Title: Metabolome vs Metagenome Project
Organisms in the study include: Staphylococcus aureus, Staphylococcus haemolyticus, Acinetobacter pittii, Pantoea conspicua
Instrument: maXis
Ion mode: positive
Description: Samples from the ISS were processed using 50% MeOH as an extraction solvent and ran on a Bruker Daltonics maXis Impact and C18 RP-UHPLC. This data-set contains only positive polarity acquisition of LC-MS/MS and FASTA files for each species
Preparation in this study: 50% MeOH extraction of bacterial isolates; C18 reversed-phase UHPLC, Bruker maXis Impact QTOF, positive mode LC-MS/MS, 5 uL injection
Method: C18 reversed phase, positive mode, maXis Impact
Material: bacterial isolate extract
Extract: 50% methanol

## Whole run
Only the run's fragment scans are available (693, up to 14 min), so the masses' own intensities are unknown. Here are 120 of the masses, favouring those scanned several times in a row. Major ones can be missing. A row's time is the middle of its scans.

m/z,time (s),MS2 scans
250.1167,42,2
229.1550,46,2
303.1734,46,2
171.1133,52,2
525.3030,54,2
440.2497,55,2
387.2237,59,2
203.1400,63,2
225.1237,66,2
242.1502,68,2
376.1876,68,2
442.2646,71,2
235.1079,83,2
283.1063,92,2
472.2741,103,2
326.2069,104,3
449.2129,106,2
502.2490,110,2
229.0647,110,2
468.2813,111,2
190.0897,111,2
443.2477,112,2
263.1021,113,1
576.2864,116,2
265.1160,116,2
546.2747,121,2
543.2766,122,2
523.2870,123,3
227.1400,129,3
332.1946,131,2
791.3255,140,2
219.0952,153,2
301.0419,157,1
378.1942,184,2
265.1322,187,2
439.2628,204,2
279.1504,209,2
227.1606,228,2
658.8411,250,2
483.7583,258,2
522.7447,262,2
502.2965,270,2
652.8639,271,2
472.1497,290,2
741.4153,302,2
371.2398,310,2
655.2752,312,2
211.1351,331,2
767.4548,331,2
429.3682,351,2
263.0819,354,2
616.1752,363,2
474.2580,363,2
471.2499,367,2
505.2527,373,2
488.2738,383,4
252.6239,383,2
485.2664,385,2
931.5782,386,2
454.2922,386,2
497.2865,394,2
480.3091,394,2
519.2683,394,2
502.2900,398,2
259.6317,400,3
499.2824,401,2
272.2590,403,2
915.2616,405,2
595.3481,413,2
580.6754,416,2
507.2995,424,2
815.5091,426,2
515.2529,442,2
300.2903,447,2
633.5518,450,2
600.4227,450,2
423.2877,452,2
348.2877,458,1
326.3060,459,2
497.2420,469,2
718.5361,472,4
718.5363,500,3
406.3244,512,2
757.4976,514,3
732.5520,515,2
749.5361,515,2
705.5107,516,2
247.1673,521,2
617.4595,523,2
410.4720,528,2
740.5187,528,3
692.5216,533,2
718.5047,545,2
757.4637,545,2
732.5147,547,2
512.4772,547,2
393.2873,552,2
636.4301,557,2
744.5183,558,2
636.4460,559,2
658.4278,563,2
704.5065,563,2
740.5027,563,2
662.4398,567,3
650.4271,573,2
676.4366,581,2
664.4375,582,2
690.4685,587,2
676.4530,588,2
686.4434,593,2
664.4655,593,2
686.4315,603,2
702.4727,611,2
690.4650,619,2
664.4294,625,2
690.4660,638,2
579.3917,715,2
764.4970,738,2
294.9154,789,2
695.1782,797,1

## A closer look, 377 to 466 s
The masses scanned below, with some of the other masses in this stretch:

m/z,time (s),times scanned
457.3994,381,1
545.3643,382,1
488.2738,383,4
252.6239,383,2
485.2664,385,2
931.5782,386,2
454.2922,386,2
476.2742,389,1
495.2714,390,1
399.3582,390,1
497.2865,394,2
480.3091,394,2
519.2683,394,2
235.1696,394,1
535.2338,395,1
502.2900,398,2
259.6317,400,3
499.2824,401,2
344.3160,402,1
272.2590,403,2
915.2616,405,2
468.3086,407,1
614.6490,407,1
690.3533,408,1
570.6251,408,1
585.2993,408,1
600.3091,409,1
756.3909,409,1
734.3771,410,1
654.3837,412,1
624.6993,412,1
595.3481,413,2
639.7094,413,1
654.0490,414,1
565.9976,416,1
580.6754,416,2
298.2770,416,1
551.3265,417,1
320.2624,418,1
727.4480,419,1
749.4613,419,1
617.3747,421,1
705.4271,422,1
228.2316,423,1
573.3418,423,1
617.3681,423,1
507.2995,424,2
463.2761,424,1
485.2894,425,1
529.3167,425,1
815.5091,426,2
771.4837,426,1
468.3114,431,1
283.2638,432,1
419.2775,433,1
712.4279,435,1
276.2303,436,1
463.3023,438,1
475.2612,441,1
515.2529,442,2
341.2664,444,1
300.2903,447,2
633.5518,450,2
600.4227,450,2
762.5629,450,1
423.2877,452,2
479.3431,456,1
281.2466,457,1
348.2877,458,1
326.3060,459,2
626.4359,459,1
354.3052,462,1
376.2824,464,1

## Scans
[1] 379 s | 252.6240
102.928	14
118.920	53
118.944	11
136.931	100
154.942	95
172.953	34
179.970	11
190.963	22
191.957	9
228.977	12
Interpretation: Likely inorganic or metal-containing ion. A better scan would help confirm this.

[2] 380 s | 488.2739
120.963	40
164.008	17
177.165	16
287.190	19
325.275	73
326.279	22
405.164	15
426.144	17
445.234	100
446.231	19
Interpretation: Probably LPE 17:1, C22H44NO7P, as [M+Na]+.
Assigned peaks: m/z 164.008 C2H8NNaO4P+; m/z 325.275 C20H37O3+ (loss of C2H7NNaO4P); m/z 445.234 C20H39NaO7P+ (loss of C2H5N)

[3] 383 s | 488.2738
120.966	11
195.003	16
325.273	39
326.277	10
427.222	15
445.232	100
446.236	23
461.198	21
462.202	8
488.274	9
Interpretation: Ion C22H44NNaO7P+, likely [M+Na]+ of C22H44NO7P; structure open. Likely class: Glycerophospholipids.
Assigned peaks: m/z 195.003 C3H9NaO6P+; m/z 325.273 C20H37O3+ (loss of C2H7NNaO4P); m/z 427.222 C20H37NaO6P+ (loss of C2H7NO); m/z 445.232 C20H39NaO7P+ (loss of C2H5N); m/z 488.274 C22H44NNaO7P+ precursor

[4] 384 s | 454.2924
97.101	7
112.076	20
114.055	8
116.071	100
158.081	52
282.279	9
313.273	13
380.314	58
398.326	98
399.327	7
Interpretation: A weak lead: LPE 16:0, C21H44NO7P, [M+H]+. A better scan would help confirm this.
Assigned peaks: m/z 97.101 C7H13+; m/z 112.076 C6H10NO+; m/z 114.055 C5H8NO2+; m/z 116.071 C5H10NO2+; m/z 158.081 C7H12NO3+; m/z 282.279 C18H36NO+ (loss of C3H9O6P); m/z 313.273 C19H37O3+ (loss of C2H8NO4P)

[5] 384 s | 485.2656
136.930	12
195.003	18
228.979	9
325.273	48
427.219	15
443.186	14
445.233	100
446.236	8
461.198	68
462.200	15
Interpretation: Tentative composition C23H43NaO7P+. This ion alone may not settle the call.
Assigned peaks: m/z 195.003 C3H9NaO6P+; m/z 325.273 C20H37O3+ (loss of C3H6NaO4P); m/z 427.219 C20H37NaO6P+ (loss of C3H6O)

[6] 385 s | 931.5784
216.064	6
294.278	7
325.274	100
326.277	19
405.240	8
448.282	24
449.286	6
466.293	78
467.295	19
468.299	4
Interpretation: Elutes with scan 2, and the two masses fit one molecule, C22H44NO7P, as [M+Na]+ there and [2M+H]+ here. The ion is then C44H89N2O14P2+.
Assigned peaks: m/z 216.064 C12H10NO3+; m/z 294.278 C19H36NO+

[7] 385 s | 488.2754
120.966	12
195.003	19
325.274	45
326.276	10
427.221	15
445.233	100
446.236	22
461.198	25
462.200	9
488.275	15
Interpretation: Ion C22H44NNaO7P+, likely [M+Na]+ of C22H44NO7P; structure open.
Assigned peaks: m/z 195.003 C3H9NaO6P+; m/z 325.274 C20H37O3+ (loss of C2H7NNaO4P); m/z 427.221 C20H37NaO6P+ (loss of C2H7NO); m/z 445.233 C20H39NaO7P+ (loss of C2H5N); m/z 488.275 C22H44NNaO7P+ precursor

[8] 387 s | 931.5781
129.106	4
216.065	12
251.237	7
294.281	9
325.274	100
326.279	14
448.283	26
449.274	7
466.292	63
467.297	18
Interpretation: Appears at about the same time as scan 2, and the two masses fit one molecule, C22H44NO7P, as [M+Na]+ there and [2M+H]+ here. That would make the ion C44H89N2O14P2+.
Assigned peaks: m/z 216.065 C12H10NO3+; m/z 251.237 C17H31O+; m/z 466.292 C22H45NO7P+

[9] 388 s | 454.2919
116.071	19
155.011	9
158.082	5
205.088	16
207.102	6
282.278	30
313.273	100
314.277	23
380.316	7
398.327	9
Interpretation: Level 3: LPE 16:0 | C21H44NO7P | [M+H]+.
Assigned peaks: m/z 116.071 C5H10NO2+; m/z 155.011 C3H8O5P+; m/z 158.082 C7H12NO3+; m/z 207.102 C12H15O3+; m/z 282.278 C18H36NO+ (loss of C3H9O6P); m/z 313.273 C19H37O3+ (loss of C2H8NO4P)

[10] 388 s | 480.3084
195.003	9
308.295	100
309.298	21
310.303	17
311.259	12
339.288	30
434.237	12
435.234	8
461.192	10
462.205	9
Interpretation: Level 3: LPE 18:1 | C23H46NO7P | [M+H]+. The chain is known only by its carbons and double bonds.
Assigned peaks: m/z 308.295 C20H38NO+ (loss of C3H9O6P); m/z 311.259 C19H35O3+ (loss of C4H12NO4P); m/z 339.288 C21H39O3+ (loss of C2H8NO4P)

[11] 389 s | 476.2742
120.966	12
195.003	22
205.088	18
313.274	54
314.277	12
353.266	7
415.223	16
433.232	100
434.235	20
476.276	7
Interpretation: Appears at about the same time as scan 9, and together they fit one molecule, C21H44NO7P, as [M+H]+ there and [M+Na]+ here. Tentative: LPE 16:0 (C21H44NO7P, [M+Na]+). Class: lysophosphatidylethanolamine.
Assigned peaks: m/z 195.003 C3H9NaO6P+; m/z 313.274 C19H37O3+ (loss of C2H7NNaO4P); m/z 353.266 C19H38NaO4+ (loss of C2H6NO3P); m/z 415.223 C19H37NaO6P+ (loss of C2H7NO); m/z 433.232 C19H39NaO7P+ (loss of C2H5N); m/z 476.276 C21H44NNaO7P+ precursor

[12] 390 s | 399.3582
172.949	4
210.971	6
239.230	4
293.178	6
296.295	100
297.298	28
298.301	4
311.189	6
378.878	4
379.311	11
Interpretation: Ion C23H47N2O3+, likely [M+H]+ of C23H46N2O3; structure open. Likely class: Carboxylic acids and derivatives.
Assigned peaks: m/z 296.295 C19H38NO+ (loss of C4H9NO2)
Possible structures for C23H46N2O3 [M+H]+ (probability): pendecamaine, CCCCCCCCCCCCCCCC(=O)NCCC[N+](C)(C)CC(=O)[O-] 0.47; none of these 0.53

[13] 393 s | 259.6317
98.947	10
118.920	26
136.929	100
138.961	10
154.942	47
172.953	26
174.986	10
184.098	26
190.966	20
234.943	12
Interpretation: Formula: undetermined. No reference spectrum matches.

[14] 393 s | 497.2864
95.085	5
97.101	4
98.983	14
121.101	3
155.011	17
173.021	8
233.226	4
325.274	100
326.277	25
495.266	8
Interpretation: Ion C23H46O9P+, likely [M+H]+ of C23H45O9P; structure open. Likely class: Glycerophospholipids.
Assigned peaks: m/z 95.085 C7H11+; m/z 97.101 C7H13+; m/z 98.983 H4O4P+; m/z 155.011 C3H8O5P+; m/z 173.021 C3H10O6P+; m/z 233.226 C17H29+; m/z 325.274 C20H37O3+ (loss of C3H9O6P)

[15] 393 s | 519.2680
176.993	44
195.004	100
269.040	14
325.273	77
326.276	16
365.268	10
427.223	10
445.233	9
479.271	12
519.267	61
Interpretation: Comes out with scan 14, and the two masses fit one molecule, C23H45O9P, as [M+H]+ there and [M+Na]+ here. That would make the ion C23H45NaO9P+.
Assigned peaks: m/z 176.993 C3H7NaO5P+; m/z 325.273 C20H37O3+ (loss of C3H8NaO6P); m/z 519.267 C23H45NaO9P+ precursor

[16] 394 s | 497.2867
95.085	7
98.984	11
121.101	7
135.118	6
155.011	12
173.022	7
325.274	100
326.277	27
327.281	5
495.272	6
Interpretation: Ion C23H46O9P+, likely [M+H]+ of C23H45O9P; structure open. Likely class: Glycerophospholipids.
Assigned peaks: m/z 95.085 C7H11+; m/z 98.984 H4O4P+; m/z 121.101 C9H13+; m/z 155.011 C3H8O5P+; m/z 173.022 C3H10O6P+; m/z 325.274 C20H37O3+ (loss of C3H9O6P)

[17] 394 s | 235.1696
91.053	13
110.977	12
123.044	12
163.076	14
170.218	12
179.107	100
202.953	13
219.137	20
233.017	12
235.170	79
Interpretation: The ion is C15H23O2+.
Assigned peaks: m/z 123.044 C7H7O2+ (loss of C8H16); m/z 163.076 C10H11O2+ (loss of C5H12); m/z 179.107 C11H15O2+ (loss of C4H8); m/z 219.137 C14H19O2+ (loss of CH4); m/z 235.170 C15H23O2+ precursor
Possible structures for C15H22O2 [M+H]+ (probability): 3,5-Ditert-butyl-4-hydroxybenzaldehyde, CC(C)(C)c1cc(C=O)cc(C(C)(C)C)c1O 0.11; none of these 0.89

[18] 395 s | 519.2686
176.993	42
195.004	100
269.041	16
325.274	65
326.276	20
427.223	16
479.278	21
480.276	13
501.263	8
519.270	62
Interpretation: Appears at about the same time as scan 14, and together they fit one molecule, C23H45O9P, as [M+H]+ there and [M+Na]+ here. The ion is then C23H45NaO9P+.
Assigned peaks: m/z 176.993 C3H7NaO5P+; m/z 325.274 C20H37O3+ (loss of C3H8NaO6P); m/z 479.278 C23H44O8P+ (loss of HNaO); m/z 519.270 C23H45NaO9P+ precursor

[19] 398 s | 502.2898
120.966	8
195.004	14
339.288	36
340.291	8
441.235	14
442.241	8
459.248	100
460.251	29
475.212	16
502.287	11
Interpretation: Elutes with scan 10, and together they fit one molecule, C23H46NO7P, as [M+H]+ there and [M+Na]+ here. LPE 18:1, C23H46NO7P, [M+Na]+ (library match). The chain is known only by its carbons and double bonds.
Assigned peaks: m/z 441.235 C21H39NaO6P+ (loss of C2H7NO); m/z 459.248 C21H41NaO7P+ (loss of C2H5N); m/z 502.287 C23H46NNaO7P+ precursor

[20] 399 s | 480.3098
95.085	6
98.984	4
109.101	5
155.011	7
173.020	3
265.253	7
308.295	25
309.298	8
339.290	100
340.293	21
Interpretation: Level 3: LPE 18:1 | C23H46NO7P | [M+H]+.
Assigned peaks: m/z 95.085 C7H11+; m/z 98.984 H4O4P+; m/z 109.101 C8H13+; m/z 155.011 C3H8O5P+; m/z 265.253 C18H33O+; m/z 308.295 C20H38NO+ (loss of C3H9O6P); m/z 339.290 C21H39O3+ (loss of C2H8NO4P)

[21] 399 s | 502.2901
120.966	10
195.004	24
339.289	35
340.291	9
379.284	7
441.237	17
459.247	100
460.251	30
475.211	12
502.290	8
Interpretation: Appears at about the same time as scan 10, and together they fit one molecule, C23H46NO7P, as [M+H]+ there and [M+Na]+ here. So this ion is probably C23H46NNaO7P+.
Assigned peaks: m/z 339.289 C21H39O3+ (loss of C2H7NNaO4P); m/z 441.237 C21H39NaO6P+ (loss of C2H7NO); m/z 459.247 C21H41NaO7P+ (loss of C2H5N); m/z 502.290 C23H46NNaO7P+ precursor

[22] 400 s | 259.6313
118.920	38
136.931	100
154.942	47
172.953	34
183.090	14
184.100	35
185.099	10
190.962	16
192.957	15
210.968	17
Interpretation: Likely inorganic or metal-containing ion.

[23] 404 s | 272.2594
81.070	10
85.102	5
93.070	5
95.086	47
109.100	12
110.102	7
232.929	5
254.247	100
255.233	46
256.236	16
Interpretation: [M+H]+ of C16H33NO2; a weak lead is Myristoyl Ethanolamide, CCCCCCCCCCCCCC(=O)NCCO or something close to it. A better scan would help confirm this.
Assigned peaks: m/z 81.070 C6H9+; m/z 93.070 C7H9+; m/z 95.086 C7H11+; m/z 109.100 C8H13+; m/z 254.247 C16H32NO+ (loss of H2O)
Possible structures for C16H33NO2 [M+H]+ (probability): Myristoyl Ethanolamide, CCCCCCCCCCCCCC(=O)NCCO 0.38; none of these 0.62

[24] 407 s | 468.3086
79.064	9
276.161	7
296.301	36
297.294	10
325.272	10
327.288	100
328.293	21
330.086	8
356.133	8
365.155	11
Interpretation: [M+H]+ of LPE 17:0, C22H46NO7P (rule-based lipid annotation).
Assigned peaks: m/z 325.272 C20H37O3+; m/z 327.288 C20H39O3+ (loss of C2H8NO4P)

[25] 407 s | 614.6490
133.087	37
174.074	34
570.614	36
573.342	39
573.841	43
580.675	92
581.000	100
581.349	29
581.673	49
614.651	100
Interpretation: By mass alone: 133.087 C6H13O3+. Formula: undetermined. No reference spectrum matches.

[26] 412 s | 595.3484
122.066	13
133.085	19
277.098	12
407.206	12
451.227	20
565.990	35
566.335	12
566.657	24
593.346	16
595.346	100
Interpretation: Formula: undetermined. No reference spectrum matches.

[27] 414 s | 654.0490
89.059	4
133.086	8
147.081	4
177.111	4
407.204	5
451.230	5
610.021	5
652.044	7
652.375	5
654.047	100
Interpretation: By mass alone: 133.086 C6H13O3+, 89.059 C4H9O2+. Formula: undetermined. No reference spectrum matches.

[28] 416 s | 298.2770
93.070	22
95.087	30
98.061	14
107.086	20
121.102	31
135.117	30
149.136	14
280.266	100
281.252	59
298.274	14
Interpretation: Losses from the precursor: H2O to 280.266. By mass alone: 98.061 C5H8NO+, 93.070 C7H9+. Formula: undetermined. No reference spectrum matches.

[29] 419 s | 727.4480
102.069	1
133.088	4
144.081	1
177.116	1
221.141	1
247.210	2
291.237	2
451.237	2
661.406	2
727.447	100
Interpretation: By mass alone: 144.081 C10H10N+. Formula: undetermined. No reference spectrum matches.

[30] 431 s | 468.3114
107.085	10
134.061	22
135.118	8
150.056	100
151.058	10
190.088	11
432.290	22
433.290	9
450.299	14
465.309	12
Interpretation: Ion C29H42NO4+, likely [M+H]+ of C29H41NO4; structure open. Likely class: Prenol lipids.
Assigned peaks: m/z 107.085 C8H11+; m/z 134.061 C8H8NO+; m/z 150.056 C8H8NO2+; m/z 432.290 C29H38NO2+ (loss of 2 H2O); m/z 450.299 C29H40NO3+ (loss of H2O)
Possible structures for C29H41NO4 [M+H]+ (probability): Xanthomonic acid, CC(=CCCC(C)=CCc1cc(C(=O)O)ccc1N)CCC=C(C)CCC=C(C)CCC(=O)O 0.48; none of these 0.52

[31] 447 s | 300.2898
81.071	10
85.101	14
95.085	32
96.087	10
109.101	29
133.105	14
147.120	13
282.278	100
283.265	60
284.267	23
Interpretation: Likely Palmitoylethanolamide, CCCCCCCCCCCCCCCC(=O)NCCO or a close isomer (C18H37NO2, [M+H]+). Likely class: Organonitrogen compounds.
Assigned peaks: m/z 81.071 C6H9+; m/z 85.101 C6H13+; m/z 95.085 C7H11+; m/z 109.101 C8H13+; m/z 282.278 C18H36NO+ (loss of H2O)
Possible structures for C18H37NO2 [M+H]+ (probability): Palmitoylethanolamide, CCCCCCCCCCCCCCCC(=O)NCCO 0.35; none of these 0.65

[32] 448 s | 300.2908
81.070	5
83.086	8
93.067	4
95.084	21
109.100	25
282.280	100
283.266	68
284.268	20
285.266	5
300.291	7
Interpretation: [M+H]+ of C18H37NO2; a weak lead is Palmitoylethanolamide, CCCCCCCCCCCCCCCC(=O)NCCO or something close to it. A better scan would help confirm this.
Assigned peaks: m/z 81.070 C6H9+; m/z 83.086 C6H11+; m/z 95.084 C7H11+; m/z 109.100 C8H13+; m/z 282.280 C18H36NO+ (loss of H2O); m/z 300.291 C18H38NO2+ precursor

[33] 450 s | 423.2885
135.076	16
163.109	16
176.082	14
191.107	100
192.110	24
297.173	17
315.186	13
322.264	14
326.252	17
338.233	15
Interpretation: Tentative composition C28H39O3+.
Assigned peaks: m/z 176.082 C11H12O2+•; m/z 191.107 C12H15O2+; m/z 322.264 C24H34+•

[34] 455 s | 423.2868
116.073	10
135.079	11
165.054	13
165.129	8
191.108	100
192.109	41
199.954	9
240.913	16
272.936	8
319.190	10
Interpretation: Tentative composition C28H39O3+. A better scan would help confirm this.

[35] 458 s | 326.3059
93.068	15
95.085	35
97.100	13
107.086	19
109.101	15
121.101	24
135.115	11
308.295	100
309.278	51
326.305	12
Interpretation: A weak lead: NAE 18:1, C20H39NO2, [M+H]+.
Assigned peaks: m/z 95.085 C7H11+; m/z 107.086 C8H11+; m/z 109.101 C8H13+; m/z 121.101 C9H13+; m/z 308.295 C20H38NO+ (loss of H2O); m/z 309.278 C20H37O2+ (loss of NH3); m/z 326.305 C20H40NO2+ precursor

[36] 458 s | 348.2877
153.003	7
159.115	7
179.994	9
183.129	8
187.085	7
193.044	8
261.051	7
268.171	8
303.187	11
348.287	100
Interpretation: Appears at about the same time as scan 35, and together they fit one molecule, C20H39NO2, as [M+H]+ there and [M+Na]+ here. So this ion is probably C20H39NNaO2+.

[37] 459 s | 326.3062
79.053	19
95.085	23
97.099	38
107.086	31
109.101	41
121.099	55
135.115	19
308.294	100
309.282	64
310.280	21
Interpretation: The ion is C20H40NO2+.

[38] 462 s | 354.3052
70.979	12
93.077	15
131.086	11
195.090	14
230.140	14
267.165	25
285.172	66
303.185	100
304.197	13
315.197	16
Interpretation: By mass alone: 131.086 C10H11+. Formula: undetermined. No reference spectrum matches.

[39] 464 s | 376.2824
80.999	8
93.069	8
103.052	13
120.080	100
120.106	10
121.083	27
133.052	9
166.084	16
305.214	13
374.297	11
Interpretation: [M+H]+ of C23H37NO3; a weak lead is N-Tetradecanoylphenylalanine, CCCCCCCCCCCCCC(=O)NC(Cc1ccccc1)C(=O)O or something close to it. Likely class: Carboxylic acids and derivatives.
Assigned peaks: m/z 93.069 C7H9+; m/z 120.080 C8H10N+
Possible structures for C23H37NO3 [M+H]+ (probability): N-Tetradecanoylphenylalanine, CCCCCCCCCCCCCC(=O)NC(Cc1ccccc1)C(=O)O 0.22; none of these 0.78

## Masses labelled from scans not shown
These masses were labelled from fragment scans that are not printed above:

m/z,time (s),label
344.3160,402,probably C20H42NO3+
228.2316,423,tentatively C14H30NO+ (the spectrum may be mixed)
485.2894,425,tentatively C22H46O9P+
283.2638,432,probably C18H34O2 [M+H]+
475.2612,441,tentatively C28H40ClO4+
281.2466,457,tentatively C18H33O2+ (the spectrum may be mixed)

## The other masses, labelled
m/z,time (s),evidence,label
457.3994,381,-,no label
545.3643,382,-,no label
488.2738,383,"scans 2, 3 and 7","likely LPE 17:1, C22H44NO7P [M+Na]+"
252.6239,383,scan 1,probably an inorganic or metal-containing ion
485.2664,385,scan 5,tentatively C23H43NaO7P+
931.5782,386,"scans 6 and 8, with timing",probably [2M+H]+ of the molecule that gives 488.2738 (likely LPE 17:1)
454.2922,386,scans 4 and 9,"LPE 16:0, C21H44NO7P [M+H]+"
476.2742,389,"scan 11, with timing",probably [M+Na]+ of the molecule that gives 454.2922 (LPE 16:0)
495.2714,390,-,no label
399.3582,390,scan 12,probably C23H46N2O3 [M+H]+
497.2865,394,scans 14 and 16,probably C23H45O9P [M+H]+
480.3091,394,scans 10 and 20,"LPE 18:1, C23H46NO7P [M+H]+"
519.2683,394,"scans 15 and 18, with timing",probably [M+Na]+ of the molecule that gives 497.2865 (C23H45O9P)
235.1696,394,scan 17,C15H23O2+
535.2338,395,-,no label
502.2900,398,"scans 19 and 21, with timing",probably [M+Na]+ of the molecule that gives 480.3091 (LPE 18:1)
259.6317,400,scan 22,probably an inorganic or metal-containing ion
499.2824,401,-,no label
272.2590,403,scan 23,"tentatively Myristoyl Ethanolamide or an isomer, C16H33NO2 [M+H]+"
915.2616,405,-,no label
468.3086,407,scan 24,"LPE 17:0, C22H46NO7P [M+H]+"
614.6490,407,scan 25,no label
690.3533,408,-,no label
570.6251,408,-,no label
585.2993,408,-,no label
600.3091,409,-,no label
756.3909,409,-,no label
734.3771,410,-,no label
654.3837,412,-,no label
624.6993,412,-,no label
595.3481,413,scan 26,no label
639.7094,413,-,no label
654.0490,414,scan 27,no label
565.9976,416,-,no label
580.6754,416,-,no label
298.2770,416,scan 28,no label
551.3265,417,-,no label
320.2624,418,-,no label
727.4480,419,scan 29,no label
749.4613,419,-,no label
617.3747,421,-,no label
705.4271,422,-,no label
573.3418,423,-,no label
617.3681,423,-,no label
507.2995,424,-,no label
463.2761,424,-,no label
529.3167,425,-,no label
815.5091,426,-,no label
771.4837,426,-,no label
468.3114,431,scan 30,probably C29H41NO4 [M+H]+
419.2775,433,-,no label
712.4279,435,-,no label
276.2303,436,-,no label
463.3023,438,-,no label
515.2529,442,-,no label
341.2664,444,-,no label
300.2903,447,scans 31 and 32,"likely Palmitoylethanolamide or an isomer, C18H37NO2 [M+H]+"
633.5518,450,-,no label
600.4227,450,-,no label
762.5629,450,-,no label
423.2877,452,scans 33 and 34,tentatively C28H39O3+
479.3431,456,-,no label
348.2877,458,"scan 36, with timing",probably [M+Na]+ of the molecule that gives 326.3060 (tentatively NAE 18:1)
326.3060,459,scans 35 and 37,"tentatively NAE 18:1, C20H39NO2 [M+H]+"
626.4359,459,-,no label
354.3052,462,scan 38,no label
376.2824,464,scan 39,"tentatively N-Tetradecanoylphenylalanine or an isomer, C23H37NO3 [M+H]+"

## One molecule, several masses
- At 383 s, 2 masses probably come from one molecule, likely LPE 17:1 (C22H44NO7P): 488.2738 [M+Na]+ and 931.5782 [2M+H]+.
- At 386 s, 2 masses probably come from one molecule, LPE 16:0 (C21H44NO7P): 454.2922 [M+H]+ and 476.2742 [M+Na]+.
- At 394 s, 2 masses probably come from one molecule, C23H45O9P: 497.2865 [M+H]+ and 519.2683 [M+Na]+.
- At 394 s, 2 masses probably come from one molecule, LPE 18:1 (C23H46NO7P): 480.3091 [M+H]+ and 502.2900 [M+Na]+.
- At 459 s, 2 masses probably come from one molecule, tentatively NAE 18:1 (C20H39NO2): 326.3060 [M+H]+ and 348.2877 [M+Na]+.